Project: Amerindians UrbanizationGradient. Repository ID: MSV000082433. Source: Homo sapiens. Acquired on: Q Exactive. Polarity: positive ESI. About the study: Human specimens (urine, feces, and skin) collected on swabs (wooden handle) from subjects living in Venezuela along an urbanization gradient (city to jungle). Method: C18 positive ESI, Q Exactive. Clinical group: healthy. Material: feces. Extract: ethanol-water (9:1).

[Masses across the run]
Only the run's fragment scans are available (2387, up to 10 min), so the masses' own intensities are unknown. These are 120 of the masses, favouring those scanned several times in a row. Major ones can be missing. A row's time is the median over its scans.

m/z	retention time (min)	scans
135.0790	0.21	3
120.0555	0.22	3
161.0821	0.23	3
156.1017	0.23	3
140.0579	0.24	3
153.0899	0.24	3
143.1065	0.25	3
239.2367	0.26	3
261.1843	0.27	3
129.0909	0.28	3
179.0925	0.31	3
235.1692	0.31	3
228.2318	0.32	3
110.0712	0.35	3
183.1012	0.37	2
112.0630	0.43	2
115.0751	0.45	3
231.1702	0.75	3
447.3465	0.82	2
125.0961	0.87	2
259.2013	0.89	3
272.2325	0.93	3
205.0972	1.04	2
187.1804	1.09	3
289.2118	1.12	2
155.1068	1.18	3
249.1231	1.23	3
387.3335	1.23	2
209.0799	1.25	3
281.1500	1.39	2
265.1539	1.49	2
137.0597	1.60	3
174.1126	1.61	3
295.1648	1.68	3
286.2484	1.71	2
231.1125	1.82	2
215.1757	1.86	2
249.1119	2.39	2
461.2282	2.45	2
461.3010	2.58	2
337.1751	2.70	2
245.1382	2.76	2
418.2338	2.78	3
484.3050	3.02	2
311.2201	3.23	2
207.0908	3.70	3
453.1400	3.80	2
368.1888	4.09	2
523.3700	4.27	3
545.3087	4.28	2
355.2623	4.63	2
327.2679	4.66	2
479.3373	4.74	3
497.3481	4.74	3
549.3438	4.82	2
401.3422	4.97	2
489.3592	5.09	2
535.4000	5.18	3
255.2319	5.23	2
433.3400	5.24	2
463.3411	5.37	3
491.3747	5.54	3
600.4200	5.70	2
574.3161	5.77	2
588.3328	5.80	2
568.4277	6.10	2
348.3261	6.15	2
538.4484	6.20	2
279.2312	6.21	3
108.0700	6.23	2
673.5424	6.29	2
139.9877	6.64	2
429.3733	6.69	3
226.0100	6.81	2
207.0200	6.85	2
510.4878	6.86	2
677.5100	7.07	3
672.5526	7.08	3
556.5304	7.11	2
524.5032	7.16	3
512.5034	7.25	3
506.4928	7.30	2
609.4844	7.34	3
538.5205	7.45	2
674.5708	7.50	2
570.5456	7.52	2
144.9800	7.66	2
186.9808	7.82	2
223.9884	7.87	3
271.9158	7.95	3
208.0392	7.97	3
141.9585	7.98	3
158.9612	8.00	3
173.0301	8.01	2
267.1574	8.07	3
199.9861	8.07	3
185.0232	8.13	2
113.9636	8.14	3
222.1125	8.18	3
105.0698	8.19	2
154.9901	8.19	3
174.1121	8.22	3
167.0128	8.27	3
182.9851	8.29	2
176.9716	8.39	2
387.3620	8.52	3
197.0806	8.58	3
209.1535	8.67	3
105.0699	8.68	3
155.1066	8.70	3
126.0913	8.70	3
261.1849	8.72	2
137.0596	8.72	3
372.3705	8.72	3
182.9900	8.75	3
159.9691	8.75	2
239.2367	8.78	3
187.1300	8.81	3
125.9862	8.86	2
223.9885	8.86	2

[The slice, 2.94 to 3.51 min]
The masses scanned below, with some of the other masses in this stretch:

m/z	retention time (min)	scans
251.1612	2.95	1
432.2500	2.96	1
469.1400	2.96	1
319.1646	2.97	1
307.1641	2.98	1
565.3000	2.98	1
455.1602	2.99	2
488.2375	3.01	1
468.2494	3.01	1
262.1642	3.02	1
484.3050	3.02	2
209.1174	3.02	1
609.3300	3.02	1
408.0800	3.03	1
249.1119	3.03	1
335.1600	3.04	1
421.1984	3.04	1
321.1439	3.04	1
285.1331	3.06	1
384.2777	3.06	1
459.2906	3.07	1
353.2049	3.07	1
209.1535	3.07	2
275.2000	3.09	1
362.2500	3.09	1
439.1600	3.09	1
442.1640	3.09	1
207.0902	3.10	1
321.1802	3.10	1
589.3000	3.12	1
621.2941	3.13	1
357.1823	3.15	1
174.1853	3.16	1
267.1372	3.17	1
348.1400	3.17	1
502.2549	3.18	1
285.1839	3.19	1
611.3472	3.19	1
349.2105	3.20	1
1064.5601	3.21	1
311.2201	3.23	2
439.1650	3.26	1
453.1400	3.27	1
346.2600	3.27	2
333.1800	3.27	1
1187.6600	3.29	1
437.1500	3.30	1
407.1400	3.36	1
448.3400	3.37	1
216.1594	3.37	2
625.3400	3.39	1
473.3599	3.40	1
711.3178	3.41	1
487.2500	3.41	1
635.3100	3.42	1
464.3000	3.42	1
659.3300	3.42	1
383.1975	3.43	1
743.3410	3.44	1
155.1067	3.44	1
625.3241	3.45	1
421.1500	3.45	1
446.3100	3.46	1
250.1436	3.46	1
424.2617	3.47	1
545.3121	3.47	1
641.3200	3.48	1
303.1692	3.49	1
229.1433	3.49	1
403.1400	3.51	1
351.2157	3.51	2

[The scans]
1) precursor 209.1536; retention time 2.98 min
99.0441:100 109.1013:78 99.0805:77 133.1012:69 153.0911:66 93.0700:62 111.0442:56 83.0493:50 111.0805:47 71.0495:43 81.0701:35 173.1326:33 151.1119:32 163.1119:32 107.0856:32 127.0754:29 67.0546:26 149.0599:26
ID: C13H21O2+; most likely C13H20O2 as [M+H]+. No structure assigned.
Peak assignments:
  173.1326 = C13H17+ loss of 2 H2O
  163.1119 = C11H15O+ loss of C2H6O
  153.0911 = C9H13O2+ loss of C4H8
  151.1119 = C10H15O+ loss of C3H6O
  133.1012 = C10H13+ loss of C3H8O2
  127.0754 = C7H11O2+ loss of C6H10
  111.0805 = C7H11O+ loss of C6H10O
  111.0442 = C6H7O2+ loss of C7H14
  109.1013 = C8H13+
  107.0856 = C8H11+
  99.0805 = C6H11O+
  99.0441 = C5H7O2+
  93.0700 = C7H9+
  83.0493 = C5H7O+
  81.0701 = C6H9+
  71.0495 = C4H7O+
  67.0546 = C5H7+

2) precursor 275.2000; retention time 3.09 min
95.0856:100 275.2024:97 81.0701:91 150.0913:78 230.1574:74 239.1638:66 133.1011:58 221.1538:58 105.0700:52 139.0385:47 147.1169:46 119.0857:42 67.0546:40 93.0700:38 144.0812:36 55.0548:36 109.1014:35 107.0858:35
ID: By mass alone: 147.1169 C11H15+, 133.1011 C10H13+, 119.0857 C9H11+, 109.1014 C8H13+, 107.0858 C8H11+, 105.0700 C8H9+, 95.0856 C7H11+, 93.0700 C7H9+, 81.0701 C6H9+, 67.0546 C5H7+, 55.0548 C4H7+. No confident formula. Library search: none.

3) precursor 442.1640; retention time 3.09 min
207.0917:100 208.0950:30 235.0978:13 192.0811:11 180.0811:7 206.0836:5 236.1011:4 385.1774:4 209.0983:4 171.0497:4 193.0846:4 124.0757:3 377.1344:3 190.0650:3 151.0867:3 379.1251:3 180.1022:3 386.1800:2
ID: Tentative formulas, best first: C19H28N3O7S+ 0.15. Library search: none.

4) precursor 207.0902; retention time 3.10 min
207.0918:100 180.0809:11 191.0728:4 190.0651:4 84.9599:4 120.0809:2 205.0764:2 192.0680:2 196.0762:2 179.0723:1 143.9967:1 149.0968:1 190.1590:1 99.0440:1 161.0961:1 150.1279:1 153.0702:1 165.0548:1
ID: C14H11N2+; most likely C14H10N2 as [M+H]+. No structure assigned.
Peak assignments:
  207.0918 = C14H11N2+ (precursor)
  192.0680 = C13H8N2+•
  191.0728 = C14H9N+•
  190.0651 = C14H8N+ loss of NH3
  180.0809 = C13H10N+ loss of HCN
  179.0723 = C13H9N+•
  153.0702 = C12H9+ loss of C2H2N2
Ranked candidates for C14H10N2 [M+H]+:
  Phenanthrene-9,10-diimine, N=C1C(=N)c2ccccc2-c2ccccc21: 24%
  C1=CNC2=C(N1)c1cccc3cccc2c13: 9%
  something else: 67%

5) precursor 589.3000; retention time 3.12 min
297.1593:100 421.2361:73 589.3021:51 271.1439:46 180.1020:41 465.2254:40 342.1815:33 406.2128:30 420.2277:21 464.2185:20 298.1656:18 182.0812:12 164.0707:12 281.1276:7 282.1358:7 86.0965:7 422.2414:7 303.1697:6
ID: C33H41N4O6+; most likely C33H40N4O6 as [M+H]+. No structure assigned. Class: Tetrapyrroles and derivatives.
Peak assignments:
  589.3021 = C33H41N4O6+ (precursor)
  465.2254 = C28H33O6+
  464.2185 = C26H30N3O5+
  420.2277 = C25H30N3O3+
  406.2128 = C24H28N3O3+
  342.1815 = C19H24N3O3+
  303.1697 = C17H23N2O3+
  297.1593 = C18H21N2O2+
  281.1276 = C17H17N2O2+
  271.1439 = C16H19N2O2+
  182.0812 = C9H12NO3+
  180.1020 = C10H14NO2+
  164.0707 = C9H10NO2+
  86.0965 = C5H12N+
Ranked candidates for C33H40N4O6 [M+H]+:
  C=CC1=C(C)C(CC2=NC(=Cc3[nH]c(CC4NC(=O)C(C)=C4CC)c(C)c3CCC(=O)O)C(CCC(=O)O)=C2C)NC1=O: 15%
  something else: 85%

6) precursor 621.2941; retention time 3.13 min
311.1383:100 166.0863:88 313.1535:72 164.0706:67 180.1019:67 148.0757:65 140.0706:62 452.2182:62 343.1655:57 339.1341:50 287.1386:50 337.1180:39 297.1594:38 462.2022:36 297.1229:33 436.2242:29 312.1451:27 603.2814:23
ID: C33H41N4O8+; most likely C33H40N4O8 as [M+H]+. No structure assigned. Class: Tetrapyrroles and derivatives.
Peak assignments:
  603.2814 = C33H39N4O7+ loss of H2O
  462.2022 = C26H28N3O5+
  452.2182 = C25H30N3O5+
  436.2242 = C25H30N3O4+
  343.1655 = C19H23N2O4+
  339.1341 = C19H19N2O4+
  337.1180 = C19H17N2O4+
  313.1535 = C18H21N2O3+
  312.1451 = C15H22NO6+
  311.1383 = C18H19N2O3+
  297.1594 = C18H21N2O2+
  297.1229 = C17H17N2O3+
  287.1386 = C16H19N2O3+
  180.1019 = C10H14NO2+
  166.0863 = C9H12NO2+
  164.0706 = C9H10NO2+
  148.0757 = C9H10NO+
  140.0706 = C7H10NO2+

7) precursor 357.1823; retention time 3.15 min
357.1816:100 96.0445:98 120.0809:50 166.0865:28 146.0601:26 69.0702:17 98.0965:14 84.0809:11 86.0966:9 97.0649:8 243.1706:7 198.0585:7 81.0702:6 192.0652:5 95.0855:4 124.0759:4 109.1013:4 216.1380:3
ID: C20H25N2O4+; most likely C20H24N2O4 as [M+H]+. No structure assigned. Class: Carboxylic acids and derivatives.
Peak assignments:
  357.1816 = C20H25N2O4+ (precursor)
  192.0652 = C10H10NO3+
  166.0865 = C9H12NO2+
  146.0601 = C9H8NO+
  120.0809 = C8H10N+
  98.0965 = C6H12N+
  97.0649 = C6H9O+
  96.0445 = C5H6NO+
  95.0855 = C7H11+
  86.0966 = C5H12N+
  84.0809 = C5H10N+
  81.0702 = C6H9+
  69.0702 = C5H9+

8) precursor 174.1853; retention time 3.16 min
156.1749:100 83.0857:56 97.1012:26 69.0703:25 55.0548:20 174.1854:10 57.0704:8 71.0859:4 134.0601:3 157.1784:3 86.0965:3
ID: C10H24NO+; most likely C10H23NO as [M+H]+. No structure assigned.
Peak assignments:
  174.1854 = C10H24NO+ (precursor)
  156.1749 = C10H22N+ loss of H2O
  97.1012 = C7H13+
  83.0857 = C6H11+
  69.0703 = C5H9+
  57.0704 = C4H9+
  55.0548 = C4H7+

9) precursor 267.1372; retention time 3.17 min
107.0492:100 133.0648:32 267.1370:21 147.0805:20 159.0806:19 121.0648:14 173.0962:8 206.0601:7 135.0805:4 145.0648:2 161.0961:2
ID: C18H19O2+; most likely C18H18O2 as [M+H]+. No structure assigned.
Peak assignments:
  267.1370 = C18H19O2+ (precursor)
  173.0962 = C12H13O+ loss of C6H6O
  159.0806 = C11H11O+
  147.0805 = C10H11O+
  135.0805 = C9H11O+
  133.0648 = C9H9O+
  121.0648 = C8H9O+
  107.0492 = C7H7O+
Ranked candidates for C18H18O2 [M+H]+:
  4b,5,6,10b,11,12-hexahydrochrysene-2,8-diol, Oc1ccc2c(c1)CCC1c3ccc(O)cc3CCC21: 8%
  Oc1ccc2c(c1)CCC1(C2)Cc2ccc(O)cc2C1: 5%
  Oc1ccc2c(c1)CC1(CC2)Cc2ccc(O)cc2C1: 4%
  something else: 83%

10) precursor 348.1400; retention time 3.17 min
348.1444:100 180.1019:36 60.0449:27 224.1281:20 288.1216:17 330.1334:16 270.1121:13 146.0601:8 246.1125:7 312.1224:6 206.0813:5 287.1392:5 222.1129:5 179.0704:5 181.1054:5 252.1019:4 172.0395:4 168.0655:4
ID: By mass alone: 60.0449 C2H6NO+. Tentative formulas, best first: C16H23NNaO6+ 0.34. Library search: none.

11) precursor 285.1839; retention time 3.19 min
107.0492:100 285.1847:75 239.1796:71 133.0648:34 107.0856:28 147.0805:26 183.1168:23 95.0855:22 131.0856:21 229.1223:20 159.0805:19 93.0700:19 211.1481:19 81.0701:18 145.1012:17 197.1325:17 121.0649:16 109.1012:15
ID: Ion formula probably C19H25O2+.
Peak assignments:
  285.1847 = C19H25O2+ (precursor)
  239.1796 = C18H23+ loss of CH2O2
  229.1223 = C15H17O2+ loss of C4H8
  211.1481 = C16H19+ loss of C3H6O2
  197.1325 = C15H17+ loss of C4H8O2
  183.1168 = C14H15+
  159.0805 = C11H11O+
  147.0805 = C10H11O+
  145.1012 = C11H13+
  133.0648 = C9H9O+
  131.0856 = C10H11+
  121.0649 = C8H9O+
  109.1012 = C8H13+
  107.0856 = C8H11+
  107.0492 = C7H7O+
  95.0855 = C7H11+
  93.0700 = C7H9+
  81.0701 = C6H9+

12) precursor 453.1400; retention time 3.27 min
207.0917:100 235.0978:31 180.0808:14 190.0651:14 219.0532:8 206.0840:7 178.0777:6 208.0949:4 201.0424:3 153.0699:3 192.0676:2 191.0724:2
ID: Ion formula C22H22ClN6O3+; adduct and structure open.
Peak assignments:
  235.0978 = C14H11N4+
  219.0532 = C8H12ClN2O3+
  207.0917 = C14H11N2+
  190.0651 = C14H8N+
  180.0808 = C13H10N+

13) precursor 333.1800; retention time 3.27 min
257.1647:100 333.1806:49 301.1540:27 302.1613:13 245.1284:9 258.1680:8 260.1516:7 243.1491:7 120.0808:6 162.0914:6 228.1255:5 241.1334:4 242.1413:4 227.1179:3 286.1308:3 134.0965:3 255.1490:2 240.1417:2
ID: C18H25N2O4+; most likely C18H24N2O4 as [M+H]+. No structure assigned.
Peak assignments:
  333.1806 = C18H25N2O4+ (precursor)
  302.1613 = C17H22N2O3+•
  301.1540 = C17H21N2O3+ loss of CH4O
  257.1647 = C16H21N2O+ loss of C2H4O3
  245.1284 = C14H17N2O2+ loss of C4H8O2
  243.1491 = C15H19N2O+ loss of C3H6O3
  162.0914 = C10H12NO+
  120.0808 = C8H10N+

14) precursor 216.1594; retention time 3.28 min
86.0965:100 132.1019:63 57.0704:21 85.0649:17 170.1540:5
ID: Level 3: related to the [M+H]+ ion of Leu-C7:0, CCCCCCC(=O)NC(CC(C)C)C(=O)O, with -C2H4 (-28.0313 Da). 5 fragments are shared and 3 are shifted. Ion C11H22NO3+, neutral C11H21NO3.
Peak assignments:
  170.1540 = C10H20NO+ loss of CH2O2
  132.1019 = C6H14NO2+ loss of C5H8O
  86.0965 = C5H12N+
  85.0649 = C5H9O+
  57.0704 = C4H9+

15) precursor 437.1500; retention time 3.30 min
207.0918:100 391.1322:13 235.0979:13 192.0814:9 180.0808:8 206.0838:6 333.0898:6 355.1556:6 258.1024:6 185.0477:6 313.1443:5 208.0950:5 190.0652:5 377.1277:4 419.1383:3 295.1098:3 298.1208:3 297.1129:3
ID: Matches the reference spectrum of Losartan carboxylic acid. Formula C22H21ClN6O2, ion [M+H]+, structure CCCCc1nc(Cl)c(C(=O)O)n1Cc1ccc(-c2ccccc2-c2nn[nH]n2)cc1. No standard was run, so an isomer is possible. Belongs to Benzenoids / Benzene and substituted derivatives.
Peak assignments:
  419.1383 = C22H20ClN6O+ loss of H2O
  377.1277 = C20H18ClN6+ loss of C2H4O2
  355.1556 = C22H19N4O+ loss of H3ClN2O
  333.0898 = C19H14ClN4+
  313.1443 = C20H17N4+
  258.1024 = C17H12N3+
  235.0979 = C14H11N4+
  207.0918 = C14H11N2+
  192.0814 = C14H10N+
  190.0652 = C14H8N+
  185.0477 = C8H10ClN2O+
  180.0808 = C13H10N+

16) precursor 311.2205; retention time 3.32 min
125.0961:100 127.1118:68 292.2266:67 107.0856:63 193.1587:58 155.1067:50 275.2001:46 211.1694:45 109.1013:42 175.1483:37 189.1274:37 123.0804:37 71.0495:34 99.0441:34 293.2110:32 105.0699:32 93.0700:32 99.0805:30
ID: Ion formula C18H31O4+; adduct and structure open.
Peak assignments:
  293.2110 = C18H29O3+ loss of H2O
  275.2001 = C18H27O2+ loss of 2 H2O
  211.1694 = C13H23O2+
  193.1587 = C13H21O+
  175.1483 = C13H19+
  155.1067 = C9H15O2+
  127.1118 = C8H15O+
  125.0961 = C8H13O+
  123.0804 = C8H11O+
  109.1013 = C8H13+
  107.0856 = C8H11+
  105.0699 = C8H9+
  99.0805 = C6H11O+
  99.0441 = C5H7O2+
  93.0700 = C7H9+
  71.0495 = C4H7O+

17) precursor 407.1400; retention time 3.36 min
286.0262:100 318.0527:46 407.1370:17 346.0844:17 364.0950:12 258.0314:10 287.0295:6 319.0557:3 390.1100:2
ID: [M+H]+ of C20H23ClN2O5, probably Amlodipine metabolite M9, CCOC(=O)c1c(COCCN)nc(C)c(C(=O)OC)c1-c1ccccc1Cl. Much of the strong signal is not assigned to this ion.

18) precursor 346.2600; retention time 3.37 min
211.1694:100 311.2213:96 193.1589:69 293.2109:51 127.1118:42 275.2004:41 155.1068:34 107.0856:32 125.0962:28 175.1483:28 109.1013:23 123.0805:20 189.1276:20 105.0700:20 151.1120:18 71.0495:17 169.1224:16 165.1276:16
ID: C18H36NO5+; most likely C18H32O5 as [M+NH4]+. No structure assigned.
Peak assignments:
  311.2213 = C18H31O4+ loss of H2O + NH3
  293.2109 = C18H29O3+ loss of 2 H2O + NH3
  275.2004 = C18H27O2+
  211.1694 = C13H23O2+
  189.1276 = C13H17O+
  175.1483 = C13H19+
  169.1224 = C10H17O2+
  165.1276 = C11H17O+
  155.1068 = C9H15O2+
  151.1120 = C10H15O+
  127.1118 = C8H15O+
  125.0962 = C8H13O+
  123.0805 = C8H11O+
  109.1013 = C8H13+
  107.0856 = C8H11+
  105.0700 = C8H9+
  71.0495 = C4H7O+

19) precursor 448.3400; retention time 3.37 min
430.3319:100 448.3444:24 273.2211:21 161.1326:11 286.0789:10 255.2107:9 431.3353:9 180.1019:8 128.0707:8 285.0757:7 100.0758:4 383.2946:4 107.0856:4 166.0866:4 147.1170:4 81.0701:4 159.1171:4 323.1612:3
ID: Ion formula C27H46NO4+; adduct and structure open. Class: Steroids and steroid derivatives.
Peak assignments:
  448.3444 = C27H46NO4+ (precursor)
  430.3319 = C27H44NO3+ loss of H2O
  383.2946 = C26H39O2+
  273.2211 = C19H29O+
  255.2107 = C19H27+
  180.1019 = C10H14NO2+
  161.1326 = C12H17+
  128.0707 = C6H10NO2+
  100.0758 = C5H10NO+

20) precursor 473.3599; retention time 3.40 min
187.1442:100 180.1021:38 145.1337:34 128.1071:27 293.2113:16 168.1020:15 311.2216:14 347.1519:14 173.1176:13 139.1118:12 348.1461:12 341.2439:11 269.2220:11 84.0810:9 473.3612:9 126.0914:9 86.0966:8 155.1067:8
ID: By mass alone: 173.1176 C9H17O3+, 86.0966 C5H12N+, 84.0810 C5H10N+. No confident formula. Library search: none.

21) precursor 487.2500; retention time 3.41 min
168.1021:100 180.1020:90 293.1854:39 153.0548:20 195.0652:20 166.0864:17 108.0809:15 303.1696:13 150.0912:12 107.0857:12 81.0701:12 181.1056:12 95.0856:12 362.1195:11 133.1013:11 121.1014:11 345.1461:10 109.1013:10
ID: By mass alone: 133.1013 C10H13+, 109.1013 C8H13+, 108.0809 C7H10N+, 107.0857 C8H11+, 95.0856 C7H11+, 81.0701 C6H9+. No confident formula. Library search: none.

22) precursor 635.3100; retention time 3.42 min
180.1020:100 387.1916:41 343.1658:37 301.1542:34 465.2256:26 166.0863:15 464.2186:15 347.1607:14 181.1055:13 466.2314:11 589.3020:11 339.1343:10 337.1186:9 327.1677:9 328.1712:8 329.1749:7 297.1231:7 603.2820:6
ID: Ion formula probably C34H43N4O8+. The call may need more than this one scan.
Peak assignments:
  603.2820 = C33H39N4O7+ loss of CH4O
  589.3020 = C33H41N4O6+ loss of CH2O2
  464.2186 = C26H30N3O5+
  387.1916 = C21H27N2O5+
  347.1607 = C18H23N2O5+
  343.1658 = C19H23N2O4+
  339.1343 = C19H19N2O4+
  337.1186 = C19H17N2O4+
  301.1542 = C17H21N2O3+
  297.1231 = C17H17N2O3+
  180.1020 = C10H14NO2+
  166.0863 = C9H12NO2+

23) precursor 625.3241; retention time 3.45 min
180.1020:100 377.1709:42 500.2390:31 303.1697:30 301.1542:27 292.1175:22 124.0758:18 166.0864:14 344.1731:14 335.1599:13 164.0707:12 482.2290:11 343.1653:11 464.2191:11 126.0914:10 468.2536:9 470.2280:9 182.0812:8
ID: C33H45N4O8+; most likely C33H44N4O8 as [M+H]+. No structure assigned. Class: Tetrapyrroles and derivatives.
Peak assignments:
  500.2390 = C26H34N3O7+
  482.2290 = C26H32N3O6+
  470.2280 = C25H32N3O6+
  468.2536 = C31H34NO3+
  464.2191 = C26H30N3O5+
  377.1709 = C19H25N2O6+
  344.1731 = C19H24N2O4+•
  343.1653 = C19H23N2O4+
  335.1599 = C17H23N2O5+
  303.1697 = C17H23N2O3+
  301.1542 = C17H21N2O3+
  292.1175 = C15H18NO5+
  182.0812 = C9H12NO3+
  180.1020 = C10H14NO2+
  166.0864 = C9H12NO2+
  164.0707 = C9H10NO2+
  126.0914 = C7H12NO+
  124.0758 = C7H10NO+

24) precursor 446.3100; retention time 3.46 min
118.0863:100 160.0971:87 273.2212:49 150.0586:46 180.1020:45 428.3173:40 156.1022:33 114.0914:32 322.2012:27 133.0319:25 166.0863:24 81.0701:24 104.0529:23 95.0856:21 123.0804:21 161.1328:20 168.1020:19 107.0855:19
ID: Ion formula probably C23H44NO7+. A better scan would help confirm this.
Peak assignments:
  180.1020 = C10H14NO2+
  168.1020 = C9H14NO2+
  166.0863 = C9H12NO2+
  161.1328 = C12H17+
  160.0971 = C7H14NO3+
  156.1022 = C8H14NO2+
  123.0804 = C8H11O+
  107.0855 = C8H11+
  95.0856 = C7H11+
  81.0701 = C6H9+

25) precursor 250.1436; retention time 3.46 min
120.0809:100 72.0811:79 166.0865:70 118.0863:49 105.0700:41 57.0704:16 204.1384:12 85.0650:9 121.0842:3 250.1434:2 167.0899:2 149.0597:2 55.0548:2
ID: Ion formula C14H20NO3+; adduct and structure open. Class: Carboxylic acids and derivatives.
Peak assignments:
  250.1434 = C14H20NO3+ (precursor)
  204.1384 = C13H18NO+ loss of CH2O2
  166.0865 = C9H12NO2+ loss of C5H8O
  120.0809 = C8H10N+
  118.0863 = C5H12NO2+
  105.0700 = C8H9+
  85.0650 = C5H9O+
  72.0811 = C4H10N+
  57.0704 = C4H9+

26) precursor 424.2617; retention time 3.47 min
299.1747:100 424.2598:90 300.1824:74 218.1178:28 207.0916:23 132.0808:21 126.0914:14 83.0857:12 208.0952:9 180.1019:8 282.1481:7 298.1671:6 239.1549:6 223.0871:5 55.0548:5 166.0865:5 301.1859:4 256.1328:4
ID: Ion formula probably C25H34N3O3+.
Peak assignments:
  424.2598 = C25H34N3O3+ (precursor)
  300.1824 = C18H24N2O2+•
  299.1747 = C18H23N2O2+
  282.1481 = C18H20NO2+
  256.1328 = C16H18NO2+
  239.1549 = C16H19N2+
  223.0871 = C14H11N2O+
  218.1178 = C13H16NO2+
  207.0916 = C14H11N2+
  180.1019 = C10H14NO2+
  166.0865 = C9H12NO2+
  132.0808 = C9H10N+
  126.0914 = C7H12NO+
  83.0857 = C6H11+
  55.0548 = C4H7+

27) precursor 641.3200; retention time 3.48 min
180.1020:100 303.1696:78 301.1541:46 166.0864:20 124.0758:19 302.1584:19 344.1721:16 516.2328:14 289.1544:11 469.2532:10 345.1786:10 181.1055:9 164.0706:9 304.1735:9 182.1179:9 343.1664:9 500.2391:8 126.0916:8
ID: By mass alone: 126.0916 C7H12NO+. No confident formula. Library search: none.

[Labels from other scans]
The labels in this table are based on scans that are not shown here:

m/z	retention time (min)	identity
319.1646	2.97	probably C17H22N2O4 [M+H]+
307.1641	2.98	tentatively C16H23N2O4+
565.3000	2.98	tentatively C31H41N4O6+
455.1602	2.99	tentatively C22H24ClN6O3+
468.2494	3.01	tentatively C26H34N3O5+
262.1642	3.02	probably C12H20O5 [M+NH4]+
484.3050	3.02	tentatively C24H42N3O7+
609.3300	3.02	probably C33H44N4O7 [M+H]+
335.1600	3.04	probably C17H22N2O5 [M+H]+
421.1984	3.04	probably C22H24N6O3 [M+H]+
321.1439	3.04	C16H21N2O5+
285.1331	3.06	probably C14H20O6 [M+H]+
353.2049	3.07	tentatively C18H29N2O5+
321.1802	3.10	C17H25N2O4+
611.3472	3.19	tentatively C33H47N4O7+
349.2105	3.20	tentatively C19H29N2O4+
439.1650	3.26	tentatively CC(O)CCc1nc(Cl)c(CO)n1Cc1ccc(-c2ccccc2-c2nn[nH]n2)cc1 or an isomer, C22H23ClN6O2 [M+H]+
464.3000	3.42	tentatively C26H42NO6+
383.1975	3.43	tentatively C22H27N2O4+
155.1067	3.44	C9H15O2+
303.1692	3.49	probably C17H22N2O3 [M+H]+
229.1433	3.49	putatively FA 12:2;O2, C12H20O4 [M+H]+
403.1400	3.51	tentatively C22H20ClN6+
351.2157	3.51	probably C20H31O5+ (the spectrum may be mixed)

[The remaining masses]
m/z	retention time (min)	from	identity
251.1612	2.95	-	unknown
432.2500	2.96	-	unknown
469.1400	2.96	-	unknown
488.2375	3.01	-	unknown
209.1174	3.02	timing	probably [M+H-2H2O]+ of the molecule that gives 262.1642 (C12H20O5)
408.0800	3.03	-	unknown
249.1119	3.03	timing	probably [M+H-2H2O]+ of the molecule that gives 285.1331 (C14H20O6)
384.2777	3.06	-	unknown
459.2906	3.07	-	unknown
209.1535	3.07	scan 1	probably C13H20O2 [M+H]+
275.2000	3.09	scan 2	unknown
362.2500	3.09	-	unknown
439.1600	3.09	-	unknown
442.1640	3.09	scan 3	unknown
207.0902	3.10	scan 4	probably C14H10N2 [M+H]+
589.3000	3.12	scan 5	probably C33H40N4O6 [M+H]+
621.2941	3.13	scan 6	probably C33H40N4O8 [M+H]+
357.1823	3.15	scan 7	probably C20H24N2O4 [M+H]+
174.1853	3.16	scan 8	probably C10H23NO [M+H]+
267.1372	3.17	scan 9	probably C18H18O2 [M+H]+
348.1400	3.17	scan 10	unknown
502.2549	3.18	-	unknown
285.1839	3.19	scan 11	tentatively C19H25O2+
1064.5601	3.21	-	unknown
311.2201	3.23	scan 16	C18H31O4+
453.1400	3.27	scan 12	C22H22ClN6O3+
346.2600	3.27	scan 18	probably C18H32O5 [M+NH4]+
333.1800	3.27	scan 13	probably C18H24N2O4 [M+H]+
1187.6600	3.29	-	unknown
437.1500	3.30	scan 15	putatively Losartan carboxylic acid, C22H21ClN6O2 [M+H]+
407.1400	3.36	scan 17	likely Amlodipine metabolite M9, C20H23ClN2O5 [M+H]+ (the spectrum may be mixed)
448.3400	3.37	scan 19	C27H46NO4+
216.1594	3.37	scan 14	probably C11H21NO3 [M+H]+
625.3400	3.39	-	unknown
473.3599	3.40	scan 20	unknown
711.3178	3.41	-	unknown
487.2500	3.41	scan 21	unknown
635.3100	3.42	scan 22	tentatively C34H43N4O8+
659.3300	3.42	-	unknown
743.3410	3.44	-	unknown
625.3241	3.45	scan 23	probably C33H44N4O8 [M+H]+
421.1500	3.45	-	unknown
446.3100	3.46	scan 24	tentatively C23H44NO7+
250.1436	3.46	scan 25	C14H20NO3+
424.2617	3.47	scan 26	tentatively C25H34N3O3+
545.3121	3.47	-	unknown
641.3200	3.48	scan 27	unknown

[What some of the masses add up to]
- At 3.02 min, 2 masses probably come from one molecule, C12H20O5: 262.1642 [M+NH4]+ and 209.1174 [M+H-2H2O]+.
- At 3.06 min, 2 masses probably come from one molecule, C14H20O6: 285.1331 [M+H]+ and 249.1119 [M+H-2H2O]+.